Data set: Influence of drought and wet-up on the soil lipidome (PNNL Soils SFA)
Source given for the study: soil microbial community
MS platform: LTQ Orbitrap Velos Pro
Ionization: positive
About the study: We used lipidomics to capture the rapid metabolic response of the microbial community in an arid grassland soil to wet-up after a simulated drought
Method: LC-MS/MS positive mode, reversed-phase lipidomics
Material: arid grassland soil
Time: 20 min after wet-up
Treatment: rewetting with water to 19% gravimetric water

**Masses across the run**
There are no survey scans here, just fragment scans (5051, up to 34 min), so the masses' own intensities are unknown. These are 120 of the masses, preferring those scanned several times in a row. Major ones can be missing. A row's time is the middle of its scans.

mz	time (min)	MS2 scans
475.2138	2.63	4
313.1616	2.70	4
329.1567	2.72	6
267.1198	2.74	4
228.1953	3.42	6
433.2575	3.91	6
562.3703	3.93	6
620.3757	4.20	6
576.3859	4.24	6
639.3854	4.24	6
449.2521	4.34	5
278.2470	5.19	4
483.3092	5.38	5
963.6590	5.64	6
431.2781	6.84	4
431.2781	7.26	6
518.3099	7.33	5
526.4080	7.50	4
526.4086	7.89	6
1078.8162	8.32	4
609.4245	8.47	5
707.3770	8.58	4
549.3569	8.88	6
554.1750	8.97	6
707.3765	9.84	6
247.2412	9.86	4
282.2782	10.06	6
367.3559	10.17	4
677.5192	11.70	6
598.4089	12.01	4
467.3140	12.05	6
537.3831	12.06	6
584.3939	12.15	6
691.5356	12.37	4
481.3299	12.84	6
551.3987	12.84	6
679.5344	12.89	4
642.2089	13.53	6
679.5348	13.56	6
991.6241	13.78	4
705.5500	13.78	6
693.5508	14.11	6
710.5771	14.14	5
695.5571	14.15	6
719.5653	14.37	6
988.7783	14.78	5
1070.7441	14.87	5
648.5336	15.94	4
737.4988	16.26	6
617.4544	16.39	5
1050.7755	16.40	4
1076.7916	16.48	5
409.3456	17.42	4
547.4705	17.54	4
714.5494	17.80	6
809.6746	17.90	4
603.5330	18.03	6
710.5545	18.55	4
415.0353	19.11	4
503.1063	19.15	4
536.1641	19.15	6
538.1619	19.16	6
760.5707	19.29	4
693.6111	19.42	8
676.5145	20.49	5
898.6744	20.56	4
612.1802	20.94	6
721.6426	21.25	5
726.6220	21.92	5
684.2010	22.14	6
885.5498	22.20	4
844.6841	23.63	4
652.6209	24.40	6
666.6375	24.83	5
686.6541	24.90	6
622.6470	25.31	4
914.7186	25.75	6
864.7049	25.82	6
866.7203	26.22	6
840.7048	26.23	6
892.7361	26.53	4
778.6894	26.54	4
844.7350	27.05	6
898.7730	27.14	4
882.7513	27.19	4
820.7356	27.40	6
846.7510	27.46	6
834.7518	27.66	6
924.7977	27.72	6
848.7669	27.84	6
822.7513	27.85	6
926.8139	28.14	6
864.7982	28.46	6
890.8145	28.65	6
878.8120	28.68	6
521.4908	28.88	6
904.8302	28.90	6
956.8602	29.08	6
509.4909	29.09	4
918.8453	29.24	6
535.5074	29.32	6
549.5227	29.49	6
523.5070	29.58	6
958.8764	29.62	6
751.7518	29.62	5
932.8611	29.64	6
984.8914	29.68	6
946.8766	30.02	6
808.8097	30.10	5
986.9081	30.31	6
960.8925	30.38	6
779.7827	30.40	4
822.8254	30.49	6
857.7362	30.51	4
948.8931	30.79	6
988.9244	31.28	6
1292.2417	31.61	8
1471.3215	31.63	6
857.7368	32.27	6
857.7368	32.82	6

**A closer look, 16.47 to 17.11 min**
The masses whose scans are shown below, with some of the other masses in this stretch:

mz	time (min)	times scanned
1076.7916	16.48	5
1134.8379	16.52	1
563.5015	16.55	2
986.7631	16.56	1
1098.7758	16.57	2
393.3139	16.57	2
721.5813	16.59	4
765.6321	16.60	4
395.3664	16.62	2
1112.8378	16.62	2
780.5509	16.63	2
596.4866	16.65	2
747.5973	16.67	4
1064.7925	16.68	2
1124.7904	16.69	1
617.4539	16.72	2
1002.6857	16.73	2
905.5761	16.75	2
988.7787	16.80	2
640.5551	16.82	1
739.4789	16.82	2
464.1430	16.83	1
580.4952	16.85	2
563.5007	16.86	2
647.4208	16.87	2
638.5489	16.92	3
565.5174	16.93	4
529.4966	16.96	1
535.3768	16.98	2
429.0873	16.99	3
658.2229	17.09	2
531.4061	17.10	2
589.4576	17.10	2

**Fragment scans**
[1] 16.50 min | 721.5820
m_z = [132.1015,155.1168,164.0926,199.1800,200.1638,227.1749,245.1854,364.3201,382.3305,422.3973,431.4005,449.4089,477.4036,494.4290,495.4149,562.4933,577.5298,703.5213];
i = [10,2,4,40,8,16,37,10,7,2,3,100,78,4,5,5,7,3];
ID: Low-mass fragments fit 132.1015 C6H14NO2+. Ranked ion formulas (unconfirmed): C39H82N2O7P+ 0.33. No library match.

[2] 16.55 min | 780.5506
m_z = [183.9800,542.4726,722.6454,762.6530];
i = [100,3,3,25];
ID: Best ion formula, uncertain: C44H79NO8P+.

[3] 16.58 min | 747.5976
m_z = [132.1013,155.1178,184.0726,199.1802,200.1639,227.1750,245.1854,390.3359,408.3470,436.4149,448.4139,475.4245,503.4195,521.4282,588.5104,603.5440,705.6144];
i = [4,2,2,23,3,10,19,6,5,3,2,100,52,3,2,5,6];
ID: Ranked ion formulas (unconfirmed): C41H84N2O7P+ 0.67. The first would be C41H83N2O7P as [M+H]+. If C41H84N2O7P+: assigned product ions: 503.4195 C29H60O4P+, 475.4245 C28H60O3P+, 408.3470 C25H46NO3+, 390.3359 C25H44NO2+, 245.1854 C12H25N2O3+, 227.1750 C12H23N2O2+, 199.1802 C11H23N2O+, 132.1013 C6H14NO2+. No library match.

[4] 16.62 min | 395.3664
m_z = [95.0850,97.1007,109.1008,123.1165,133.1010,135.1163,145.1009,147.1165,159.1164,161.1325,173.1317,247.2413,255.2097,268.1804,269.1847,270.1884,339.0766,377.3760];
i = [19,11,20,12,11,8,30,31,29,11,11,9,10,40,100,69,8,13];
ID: Best ion formula, uncertain: C29H47+. This scan alone may not settle the call.

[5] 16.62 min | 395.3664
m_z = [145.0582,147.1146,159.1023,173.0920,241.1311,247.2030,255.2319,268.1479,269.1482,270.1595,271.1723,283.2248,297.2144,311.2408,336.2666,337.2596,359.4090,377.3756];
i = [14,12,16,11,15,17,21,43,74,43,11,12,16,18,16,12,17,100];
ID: Best ion formula, uncertain: C29H47+. This scan alone may not settle the call. Some main peaks are unassigned, so the spectrum may be mixed.

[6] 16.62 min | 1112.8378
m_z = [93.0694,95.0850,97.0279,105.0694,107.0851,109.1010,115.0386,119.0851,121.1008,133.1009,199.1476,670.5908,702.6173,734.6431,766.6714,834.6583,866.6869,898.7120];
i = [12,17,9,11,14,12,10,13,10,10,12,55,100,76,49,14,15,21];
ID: Low-mass fragments fit 133.1009 C10H13+, 121.1008 C9H13+, 119.0851 C9H11+, 115.0386 C5H7O3+, 109.1010 C8H13+, 107.0851 C8H11+, 105.0694 C8H9+, 97.0279 C5H5O2+, 95.0850 C7H11+, 93.0694 C7H9+. No formula scored well. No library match.

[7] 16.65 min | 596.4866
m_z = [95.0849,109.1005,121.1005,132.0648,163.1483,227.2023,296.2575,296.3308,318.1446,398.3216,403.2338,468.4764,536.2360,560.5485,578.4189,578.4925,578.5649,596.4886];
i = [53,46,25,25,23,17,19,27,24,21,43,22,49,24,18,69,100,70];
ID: Best ion formula, uncertain: C35H66NO6+.

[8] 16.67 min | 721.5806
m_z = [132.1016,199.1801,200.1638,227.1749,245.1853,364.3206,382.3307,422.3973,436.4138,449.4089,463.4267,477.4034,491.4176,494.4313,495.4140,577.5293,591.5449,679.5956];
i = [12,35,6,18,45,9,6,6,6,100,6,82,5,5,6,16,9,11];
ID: Low-mass fragments fit 132.1016 C6H14NO2+. Ranked ion formulas (unconfirmed): C39H82N2O7P+ 0.10. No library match.

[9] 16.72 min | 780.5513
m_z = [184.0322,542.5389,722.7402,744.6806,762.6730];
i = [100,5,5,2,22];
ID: Best ion formula, uncertain: C44H79NO8P+.

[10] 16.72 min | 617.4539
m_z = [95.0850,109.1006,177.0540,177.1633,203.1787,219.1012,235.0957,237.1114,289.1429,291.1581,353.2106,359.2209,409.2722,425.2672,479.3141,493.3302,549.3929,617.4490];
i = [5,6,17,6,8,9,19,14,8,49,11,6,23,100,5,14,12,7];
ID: Losses from the precursor: C5H8 to 549.3929. Ranked ion formulas (unconfirmed): C41H61O4+ 0.89. The first would be C41H60O4 as [M+H]+. If C41H61O4+: assigned ions: 549.3929 C36H53O4+, 493.3302 C32H45O4+, 479.3141 C31H43O4+, 425.2672 C27H37O4+, 409.2722 C27H37O3+, 359.2209 C22H31O4+, 353.2106 C23H29O3+, 291.1581 C17H23O4+, 289.1429 C17H21O4+, 237.1114 C13H17O4+, 235.0957 C13H15O4+, 219.1012 C13H15O3+, 203.1787 C15H23+, 177.1633 C13H21+, 177.0540 C10H9O3+, 109.1006 C8H13+, 95.0850 C7H11+. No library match.

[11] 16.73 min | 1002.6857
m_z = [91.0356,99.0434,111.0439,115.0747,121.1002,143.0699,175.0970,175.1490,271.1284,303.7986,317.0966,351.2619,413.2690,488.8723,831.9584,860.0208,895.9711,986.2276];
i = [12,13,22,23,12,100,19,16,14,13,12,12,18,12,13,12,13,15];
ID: Low-mass fragments fit 143.0699 C7H11O3+, 121.1002 C9H13+, 115.0747 C6H11O2+, 111.0439 C6H7O2+. No formula scored well. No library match.

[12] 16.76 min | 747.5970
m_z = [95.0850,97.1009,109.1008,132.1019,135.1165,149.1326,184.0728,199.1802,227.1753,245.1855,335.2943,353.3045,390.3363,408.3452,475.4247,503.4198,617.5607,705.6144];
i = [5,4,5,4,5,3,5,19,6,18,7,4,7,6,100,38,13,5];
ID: Low-mass fragments fit 95.0850 C7H11+. Ranked ion formulas (unconfirmed): C41H84N2O7P+ 0.36. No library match.

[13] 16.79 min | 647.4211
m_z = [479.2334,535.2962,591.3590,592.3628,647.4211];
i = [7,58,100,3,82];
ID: Losses from the precursor: C4H8 to 591.3590. Ranked ion formulas (unconfirmed): C30H63O14+ 0.57. The first would be C30H62O14 as [M+H]+. If C30H63O14+: fragments: 591.3590 C26H55O14+, 535.2962 C22H47O14+, 479.2334 C18H39O14+. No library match.

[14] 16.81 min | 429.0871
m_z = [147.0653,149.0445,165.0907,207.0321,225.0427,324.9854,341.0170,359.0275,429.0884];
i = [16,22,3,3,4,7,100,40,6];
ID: Reads as siloxane background ion.

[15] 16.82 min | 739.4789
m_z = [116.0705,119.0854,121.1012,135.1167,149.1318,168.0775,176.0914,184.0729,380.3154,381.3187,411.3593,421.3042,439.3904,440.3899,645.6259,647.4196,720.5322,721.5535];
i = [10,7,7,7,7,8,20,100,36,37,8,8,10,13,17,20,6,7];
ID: Low-mass fragments fit 149.1318 C11H17+, 135.1167 C10H15+, 121.1012 C9H13+, 119.0854 C9H11+, 116.0705 C5H10NO2+. No formula scored well. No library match.

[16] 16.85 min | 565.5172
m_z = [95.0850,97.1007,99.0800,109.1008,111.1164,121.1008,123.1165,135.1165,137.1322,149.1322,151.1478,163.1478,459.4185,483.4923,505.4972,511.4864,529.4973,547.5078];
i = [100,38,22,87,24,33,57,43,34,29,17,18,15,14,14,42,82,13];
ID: Composition C36H69O4+; not identified further.
Fragment ions:
  95.0850 C7H11+
  97.1007 C7H13+
  99.0800 C6H11O+
  109.1008 C8H13+
  111.1164 C8H15+
  121.1008 C9H13+
  123.1165 C9H15+
  135.1165 C10H15+
  137.1322 C10H17+
  149.1322 C11H17+
  151.1478 C11H19+
  163.1478 C12H19+
  483.4923 C35H63+
  505.4972 C34H65O2+ loss of C2H4O2
  511.4864 C36H63O+ loss of 3 H2O
  529.4973 C36H65O2+ loss of 2 H2O
  547.5078 C36H67O3+ loss of H2O

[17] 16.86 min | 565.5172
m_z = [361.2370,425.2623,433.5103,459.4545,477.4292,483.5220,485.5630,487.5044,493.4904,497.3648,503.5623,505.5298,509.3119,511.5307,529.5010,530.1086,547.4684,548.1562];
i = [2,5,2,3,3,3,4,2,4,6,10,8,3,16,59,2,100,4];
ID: Best ion formula, uncertain: C36H69O4+. Some main peaks are unassigned, so the spectrum may be mixed.

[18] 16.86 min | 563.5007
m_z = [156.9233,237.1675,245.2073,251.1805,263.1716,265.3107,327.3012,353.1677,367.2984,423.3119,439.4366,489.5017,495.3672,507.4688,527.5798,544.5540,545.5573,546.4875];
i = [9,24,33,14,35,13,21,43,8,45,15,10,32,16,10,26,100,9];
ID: Composition C36H67O4+; not identified further. This scan alone may not settle the call. Some main peaks are unassigned, so the spectrum may be mixed.

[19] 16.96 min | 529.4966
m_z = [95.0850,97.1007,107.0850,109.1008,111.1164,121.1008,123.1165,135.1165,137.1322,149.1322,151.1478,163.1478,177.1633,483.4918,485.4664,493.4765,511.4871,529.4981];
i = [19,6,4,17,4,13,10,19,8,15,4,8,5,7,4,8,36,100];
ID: Best ion formula, uncertain: C36H65O2+.
Fragment ions:
  95.0850 C7H11+
  97.1007 C7H13+
  107.0850 C8H11+
  109.1008 C8H13+
  111.1164 C8H15+
  121.1008 C9H13+
  123.1165 C9H15+
  135.1165 C10H15+
  137.1322 C10H17+
  149.1322 C11H17+
  151.1478 C11H19+
  163.1478 C12H19+
  177.1633 C13H21+
  483.4918 C35H63+ loss of CH2O2
  493.4765 C36H61+ loss of 2 H2O
  511.4871 C36H63O+ loss of H2O
  529.4981 C36H65O2+ (precursor)

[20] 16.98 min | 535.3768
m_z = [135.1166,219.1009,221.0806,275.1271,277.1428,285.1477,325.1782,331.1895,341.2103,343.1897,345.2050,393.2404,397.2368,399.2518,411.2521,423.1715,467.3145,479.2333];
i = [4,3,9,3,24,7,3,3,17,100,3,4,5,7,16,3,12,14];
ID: Best ion formula, uncertain: C35H51O4+.
Fragment ions:
  221.0806 C12H13O4+
  277.1428 C16H21O4+
  285.1477 C18H21O3+
  341.2103 C22H29O3+
  343.1897 C21H27O4+
  397.2368 C25H33O4+
  399.2518 C25H35O4+
  411.2521 C26H35O4+
  467.3145 C30H43O4+ loss of C5H8

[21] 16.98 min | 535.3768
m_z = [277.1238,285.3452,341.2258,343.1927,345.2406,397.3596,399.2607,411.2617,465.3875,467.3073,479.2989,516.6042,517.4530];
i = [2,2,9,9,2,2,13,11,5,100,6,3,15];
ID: Best ion formula, uncertain: C35H51O4+. This scan alone may not settle the call. Some main peaks are unassigned, so the spectrum may be mixed.

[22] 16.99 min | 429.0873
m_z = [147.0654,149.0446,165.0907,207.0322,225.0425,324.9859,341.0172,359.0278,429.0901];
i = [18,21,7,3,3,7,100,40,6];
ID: Reads as siloxane background ion.

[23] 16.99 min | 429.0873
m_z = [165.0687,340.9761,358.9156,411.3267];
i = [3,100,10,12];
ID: Reads as siloxane background ion. This scan alone may not settle the call.

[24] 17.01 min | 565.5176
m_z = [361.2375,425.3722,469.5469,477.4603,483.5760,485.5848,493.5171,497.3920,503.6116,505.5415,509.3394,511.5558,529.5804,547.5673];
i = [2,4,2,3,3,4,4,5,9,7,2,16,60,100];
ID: Composition C36H69O4+; not identified further. This scan alone may not settle the call. Some main peaks are unassigned, so the spectrum may be mixed.

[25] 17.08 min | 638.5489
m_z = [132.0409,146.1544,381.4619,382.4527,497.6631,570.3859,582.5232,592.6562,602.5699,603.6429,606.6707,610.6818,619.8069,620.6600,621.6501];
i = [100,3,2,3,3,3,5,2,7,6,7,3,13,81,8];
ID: Reads as inorganic or metal-containing ion.

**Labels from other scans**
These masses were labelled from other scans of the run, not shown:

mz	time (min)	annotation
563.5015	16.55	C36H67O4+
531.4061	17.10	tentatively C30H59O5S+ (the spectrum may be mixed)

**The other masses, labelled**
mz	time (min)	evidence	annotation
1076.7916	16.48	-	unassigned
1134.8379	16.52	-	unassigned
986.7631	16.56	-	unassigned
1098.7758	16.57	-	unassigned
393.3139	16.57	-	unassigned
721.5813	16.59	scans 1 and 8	unassigned
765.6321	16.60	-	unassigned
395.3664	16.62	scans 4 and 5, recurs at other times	tentatively C29H47+ (perhaps background, or a peak's tail)
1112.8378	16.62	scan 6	unassigned
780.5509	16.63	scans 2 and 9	tentatively C44H79NO8P+
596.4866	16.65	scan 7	tentatively C35H66NO6+
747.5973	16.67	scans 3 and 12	unassigned
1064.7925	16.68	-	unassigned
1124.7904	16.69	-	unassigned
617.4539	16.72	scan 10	unassigned
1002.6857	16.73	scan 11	unassigned
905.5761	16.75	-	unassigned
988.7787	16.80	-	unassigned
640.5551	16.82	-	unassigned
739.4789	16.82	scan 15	unassigned
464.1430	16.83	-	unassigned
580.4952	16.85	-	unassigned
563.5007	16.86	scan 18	probably C36H67O4+ (the spectrum may be mixed)
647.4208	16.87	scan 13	unassigned
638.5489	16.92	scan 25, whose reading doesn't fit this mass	unassigned
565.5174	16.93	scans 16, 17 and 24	C36H69O4+
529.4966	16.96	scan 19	tentatively C36H65O2+
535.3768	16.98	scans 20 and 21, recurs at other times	tentatively C35H51O4+ (perhaps background, or a peak's tail)
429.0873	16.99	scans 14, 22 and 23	probably a siloxane background ion
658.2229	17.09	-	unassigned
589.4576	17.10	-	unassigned